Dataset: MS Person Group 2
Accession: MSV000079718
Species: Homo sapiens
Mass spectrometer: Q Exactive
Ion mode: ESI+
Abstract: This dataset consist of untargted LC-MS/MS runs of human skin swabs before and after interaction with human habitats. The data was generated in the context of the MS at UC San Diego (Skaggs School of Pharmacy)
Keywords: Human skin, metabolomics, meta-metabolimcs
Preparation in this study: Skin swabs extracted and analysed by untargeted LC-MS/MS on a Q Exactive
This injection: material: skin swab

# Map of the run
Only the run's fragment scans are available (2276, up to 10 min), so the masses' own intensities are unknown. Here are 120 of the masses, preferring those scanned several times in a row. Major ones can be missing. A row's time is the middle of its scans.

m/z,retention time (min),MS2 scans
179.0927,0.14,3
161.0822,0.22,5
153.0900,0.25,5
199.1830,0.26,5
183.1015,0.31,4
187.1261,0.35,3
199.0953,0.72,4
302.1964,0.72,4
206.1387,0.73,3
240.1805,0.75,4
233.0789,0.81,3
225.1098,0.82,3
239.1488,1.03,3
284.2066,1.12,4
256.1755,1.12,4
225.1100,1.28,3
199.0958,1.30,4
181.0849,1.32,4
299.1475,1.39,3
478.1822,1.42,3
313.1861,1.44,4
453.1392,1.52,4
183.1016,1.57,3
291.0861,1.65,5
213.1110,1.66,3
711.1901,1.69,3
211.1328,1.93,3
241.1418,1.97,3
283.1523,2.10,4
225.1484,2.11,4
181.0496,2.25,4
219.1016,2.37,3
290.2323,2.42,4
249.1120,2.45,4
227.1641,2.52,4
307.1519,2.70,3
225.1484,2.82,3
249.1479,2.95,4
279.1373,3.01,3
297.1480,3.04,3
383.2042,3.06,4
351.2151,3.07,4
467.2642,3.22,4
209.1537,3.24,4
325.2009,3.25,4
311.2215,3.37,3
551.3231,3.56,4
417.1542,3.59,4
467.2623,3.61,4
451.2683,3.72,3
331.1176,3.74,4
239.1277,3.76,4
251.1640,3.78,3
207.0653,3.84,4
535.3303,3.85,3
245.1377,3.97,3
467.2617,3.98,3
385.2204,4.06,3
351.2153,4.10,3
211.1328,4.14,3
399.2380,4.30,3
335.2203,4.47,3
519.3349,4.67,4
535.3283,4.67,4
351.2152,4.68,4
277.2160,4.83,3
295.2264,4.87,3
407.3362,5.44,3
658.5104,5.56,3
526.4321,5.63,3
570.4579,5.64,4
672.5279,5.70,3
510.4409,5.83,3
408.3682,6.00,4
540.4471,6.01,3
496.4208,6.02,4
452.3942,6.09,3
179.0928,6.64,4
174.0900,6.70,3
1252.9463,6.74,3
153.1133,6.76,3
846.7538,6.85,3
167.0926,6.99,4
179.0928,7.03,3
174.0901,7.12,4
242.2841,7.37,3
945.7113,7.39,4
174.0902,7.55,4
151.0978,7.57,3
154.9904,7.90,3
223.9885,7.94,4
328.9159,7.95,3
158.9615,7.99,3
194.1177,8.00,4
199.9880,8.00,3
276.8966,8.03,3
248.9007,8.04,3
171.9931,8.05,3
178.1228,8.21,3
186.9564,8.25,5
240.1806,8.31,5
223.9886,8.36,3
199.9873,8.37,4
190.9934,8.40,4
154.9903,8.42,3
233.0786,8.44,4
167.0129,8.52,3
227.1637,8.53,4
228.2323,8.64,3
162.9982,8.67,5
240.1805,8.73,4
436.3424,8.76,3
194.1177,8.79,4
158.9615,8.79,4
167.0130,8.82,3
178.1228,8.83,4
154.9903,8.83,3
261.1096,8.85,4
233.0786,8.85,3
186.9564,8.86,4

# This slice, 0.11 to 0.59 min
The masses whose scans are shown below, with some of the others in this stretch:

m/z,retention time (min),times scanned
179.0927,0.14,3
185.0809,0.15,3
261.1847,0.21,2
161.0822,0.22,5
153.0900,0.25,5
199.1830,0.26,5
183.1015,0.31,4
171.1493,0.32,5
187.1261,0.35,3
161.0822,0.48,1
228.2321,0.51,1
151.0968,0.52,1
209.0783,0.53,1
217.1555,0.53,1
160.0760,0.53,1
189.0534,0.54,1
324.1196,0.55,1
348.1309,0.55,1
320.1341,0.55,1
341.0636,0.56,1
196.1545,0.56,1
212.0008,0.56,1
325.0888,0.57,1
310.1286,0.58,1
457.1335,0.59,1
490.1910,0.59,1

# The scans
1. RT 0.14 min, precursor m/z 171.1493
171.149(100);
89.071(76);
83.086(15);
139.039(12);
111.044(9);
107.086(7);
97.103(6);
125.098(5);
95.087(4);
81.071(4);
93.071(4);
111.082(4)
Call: Ion C9H19N2O+, likely [M+H]+ of C9H18N2O; structure open.
Ranked candidates for C9H18N2O [M+H]+: 0.25 3-Cyclohexyl-1,1-dimethylurea, CN(C)C(=O)NC1CCCCC1; 0.05 1-Cyclohexyl-3-ethylurea, CCNC(=O)NC1CCCCC1; 0.70 not listed

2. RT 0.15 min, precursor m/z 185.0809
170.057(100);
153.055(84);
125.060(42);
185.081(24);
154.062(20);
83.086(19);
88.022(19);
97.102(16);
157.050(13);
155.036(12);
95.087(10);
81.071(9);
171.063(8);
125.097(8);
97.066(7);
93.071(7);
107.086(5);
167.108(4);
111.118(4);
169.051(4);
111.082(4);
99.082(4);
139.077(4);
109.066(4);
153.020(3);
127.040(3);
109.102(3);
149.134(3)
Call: Ion C9H13O4+, likely [M+H]+ of C9H12O4; structure open. Likely class: Phenols.

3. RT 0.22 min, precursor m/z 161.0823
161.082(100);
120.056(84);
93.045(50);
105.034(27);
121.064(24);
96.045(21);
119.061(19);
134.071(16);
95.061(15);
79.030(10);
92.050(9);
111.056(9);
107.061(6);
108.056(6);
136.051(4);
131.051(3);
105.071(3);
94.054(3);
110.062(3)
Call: Ion formula C8H9N4+; adduct and structure open.

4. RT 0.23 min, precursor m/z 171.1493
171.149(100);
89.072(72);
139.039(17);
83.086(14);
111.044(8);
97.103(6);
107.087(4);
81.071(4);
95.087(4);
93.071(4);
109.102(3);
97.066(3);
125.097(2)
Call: Ion C9H19N2O+, likely [M+H]+ of C9H18N2O; structure open.
Ranked candidates for C9H18N2O [M+H]+: 0.25 3-Cyclohexyl-1,1-dimethylurea, CN(C)C(=O)NC1CCCCC1; 0.05 1-Cyclohexyl-3-ethylurea, CCNC(=O)NC1CCCCC1; 0.70 not listed

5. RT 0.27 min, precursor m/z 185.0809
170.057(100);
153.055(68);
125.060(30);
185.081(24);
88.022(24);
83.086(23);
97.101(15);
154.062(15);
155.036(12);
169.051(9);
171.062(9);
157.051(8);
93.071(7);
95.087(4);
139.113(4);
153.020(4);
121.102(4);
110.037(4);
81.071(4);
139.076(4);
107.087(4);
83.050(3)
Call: Ion C9H13O4+, likely [M+H]+ of C9H12O4; structure open.

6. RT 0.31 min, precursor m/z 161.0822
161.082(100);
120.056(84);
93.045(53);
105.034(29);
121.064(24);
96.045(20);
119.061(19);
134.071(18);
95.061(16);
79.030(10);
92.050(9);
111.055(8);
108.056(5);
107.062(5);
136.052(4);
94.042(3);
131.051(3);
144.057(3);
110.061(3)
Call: Ion formula C8H9N4+; adduct and structure open.

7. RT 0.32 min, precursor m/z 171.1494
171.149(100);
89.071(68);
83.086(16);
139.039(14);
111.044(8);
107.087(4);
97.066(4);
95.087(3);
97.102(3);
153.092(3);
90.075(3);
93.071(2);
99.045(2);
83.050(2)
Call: Ion C9H19N2O+, likely [M+H]+ of C9H18N2O; structure open.
Ranked candidates for C9H18N2O [M+H]+: 0.25 3-Cyclohexyl-1,1-dimethylurea, CN(C)C(=O)NC1CCCCC1; 0.05 1-Cyclohexyl-3-ethylurea, CCNC(=O)NC1CCCCC1; 0.70 not listed

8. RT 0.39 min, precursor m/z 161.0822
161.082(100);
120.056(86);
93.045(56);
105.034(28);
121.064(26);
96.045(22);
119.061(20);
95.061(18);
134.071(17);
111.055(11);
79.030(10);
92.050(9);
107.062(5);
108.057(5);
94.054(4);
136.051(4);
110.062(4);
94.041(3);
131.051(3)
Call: Ion formula C8H9N4+; adduct and structure open.

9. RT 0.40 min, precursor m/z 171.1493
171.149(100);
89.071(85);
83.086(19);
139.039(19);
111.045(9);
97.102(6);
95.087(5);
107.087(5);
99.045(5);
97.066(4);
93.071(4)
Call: Ion C9H19N2O+, likely [M+H]+ of C9H18N2O; structure open.
Ranked candidates for C9H18N2O [M+H]+: 0.25 3-Cyclohexyl-1,1-dimethylurea, CN(C)C(=O)NC1CCCCC1; 0.05 1-Cyclohexyl-3-ethylurea, CCNC(=O)NC1CCCCC1; 0.70 not listed

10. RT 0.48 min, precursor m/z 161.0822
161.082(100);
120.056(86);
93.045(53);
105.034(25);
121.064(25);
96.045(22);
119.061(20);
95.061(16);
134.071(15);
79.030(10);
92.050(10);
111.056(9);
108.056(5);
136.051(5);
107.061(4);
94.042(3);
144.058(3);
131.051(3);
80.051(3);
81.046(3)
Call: Ion formula C8H9N4+; adduct and structure open.

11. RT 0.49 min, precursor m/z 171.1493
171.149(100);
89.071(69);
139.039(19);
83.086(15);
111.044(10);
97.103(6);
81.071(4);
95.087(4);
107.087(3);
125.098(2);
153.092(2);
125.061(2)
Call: Ion C9H19N2O+, likely [M+H]+ of C9H18N2O; structure open.
Ranked candidates for C9H18N2O [M+H]+: 0.13 3-Cyclohexyl-1,1-dimethylurea, CN(C)C(=O)NC1CCCCC1; 0.05 1-Cyclohexyl-3-ethylurea, CCNC(=O)NC1CCCCC1; 0.82 not listed

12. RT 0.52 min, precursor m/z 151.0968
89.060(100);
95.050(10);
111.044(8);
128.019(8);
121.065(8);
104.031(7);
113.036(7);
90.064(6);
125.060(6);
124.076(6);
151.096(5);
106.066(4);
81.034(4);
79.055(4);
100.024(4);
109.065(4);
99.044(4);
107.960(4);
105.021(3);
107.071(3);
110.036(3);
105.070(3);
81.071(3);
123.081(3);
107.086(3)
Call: Ion C6H15O4+, likely [M+H]+ of C6H14O4; structure open.
Ranked candidates for C6H14O4 [M+H]+: 0.47 Triethylene glycol, OCCOCCOCCO; 0.53 not listed

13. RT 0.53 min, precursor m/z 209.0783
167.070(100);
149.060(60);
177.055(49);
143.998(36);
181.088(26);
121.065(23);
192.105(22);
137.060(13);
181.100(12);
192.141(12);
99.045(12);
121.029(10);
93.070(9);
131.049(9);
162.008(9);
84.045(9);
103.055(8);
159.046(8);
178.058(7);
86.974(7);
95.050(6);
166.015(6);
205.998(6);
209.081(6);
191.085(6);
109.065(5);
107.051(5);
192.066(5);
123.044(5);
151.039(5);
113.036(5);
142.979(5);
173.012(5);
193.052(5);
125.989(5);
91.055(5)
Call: By mass alone: 109.065 C7H9O+, 99.045 C5H7O2+, 95.050 C6H7O+, 93.070 C7H9+, 84.045 C4H6NO+.

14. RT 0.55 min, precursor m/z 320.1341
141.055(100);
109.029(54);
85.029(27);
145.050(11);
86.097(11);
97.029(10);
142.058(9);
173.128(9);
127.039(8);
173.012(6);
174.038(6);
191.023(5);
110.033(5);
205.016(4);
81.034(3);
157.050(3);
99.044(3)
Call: Ion C13H22NO8+, likely [M+NH4]+ of C13H18O8; structure open.
Ranked candidates for C13H18O8 [M+NH4]+: 0.26 Methoxybenzenediol + O-Hex, COc1cc(O)ccc1OC1OC(CO)C(O)C(O)C1O; 0.13 COc1cc(O)cc(OC2OC(CO)C(O)C(O)C2O)c1; 0.12 Tachioside, COc1cc(OC2OC(CO)C(O)C(O)C2O)ccc1O; 0.07 COc1ccc(O)c(OC2OC(CO)C(O)C(O)C2O)c1; 0.06 COc1c(O)cccc1OC1OC(CO)C(O)C(O)C1O; 0.36 not listed

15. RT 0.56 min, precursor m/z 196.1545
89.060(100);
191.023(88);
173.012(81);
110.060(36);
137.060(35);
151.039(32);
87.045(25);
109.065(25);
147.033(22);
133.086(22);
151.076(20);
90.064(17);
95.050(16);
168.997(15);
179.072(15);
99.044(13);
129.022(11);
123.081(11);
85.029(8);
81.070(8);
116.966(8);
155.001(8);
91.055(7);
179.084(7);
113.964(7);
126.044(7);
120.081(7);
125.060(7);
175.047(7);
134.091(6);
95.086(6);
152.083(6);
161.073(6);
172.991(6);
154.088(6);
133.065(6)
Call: Ion formula probably C8H22NO4+. The call may need more than this one scan. Some main peaks are unassigned, so the spectrum may be mixed.

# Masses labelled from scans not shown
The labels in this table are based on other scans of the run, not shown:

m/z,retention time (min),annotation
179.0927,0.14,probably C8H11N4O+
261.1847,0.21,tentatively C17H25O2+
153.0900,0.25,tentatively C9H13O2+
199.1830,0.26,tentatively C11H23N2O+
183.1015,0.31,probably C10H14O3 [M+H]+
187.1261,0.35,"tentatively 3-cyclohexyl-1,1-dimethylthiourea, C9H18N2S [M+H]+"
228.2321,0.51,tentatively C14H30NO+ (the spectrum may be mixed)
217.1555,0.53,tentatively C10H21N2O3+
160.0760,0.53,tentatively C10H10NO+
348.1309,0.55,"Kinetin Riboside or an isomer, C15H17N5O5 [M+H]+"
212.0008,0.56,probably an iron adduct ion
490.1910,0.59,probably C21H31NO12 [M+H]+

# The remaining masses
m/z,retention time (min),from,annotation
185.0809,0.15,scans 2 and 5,probably C9H12O4 [M+H]+
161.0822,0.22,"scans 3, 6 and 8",C8H9N4+
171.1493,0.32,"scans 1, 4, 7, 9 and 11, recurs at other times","probably C9H18N2O [M+H]+ (perhaps background, or a peak's tail)"
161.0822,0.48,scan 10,C8H9N4+
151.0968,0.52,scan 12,probably C6H14O4 [M+H]+
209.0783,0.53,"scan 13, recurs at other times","unknown (perhaps background, or a peak's tail)"
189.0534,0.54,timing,probably [M+K]+ of the molecule that gives 151.0968 (C6H14O4)
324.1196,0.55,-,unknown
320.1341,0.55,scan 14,probably C13H18O8 [M+NH4]+
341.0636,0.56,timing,probably [M+K]+ of the molecule that gives 320.1341 (C13H18O8)
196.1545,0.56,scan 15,tentatively C8H22NO4+ (the spectrum may be mixed)
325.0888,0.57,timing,probably [M+Na]+ of the molecule that gives 320.1341 (C13H18O8)
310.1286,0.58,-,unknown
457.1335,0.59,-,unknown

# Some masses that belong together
- At 0.52 min, 2 masses probably come from one molecule, C6H14O4: 151.0968 [M+H]+ and 189.0534 [M+K]+.
- At 0.55 min, 3 masses probably come from one molecule, C13H18O8: 320.1341 [M+NH4]+, 325.0888 [M+Na]+ and 341.0636 [M+K]+.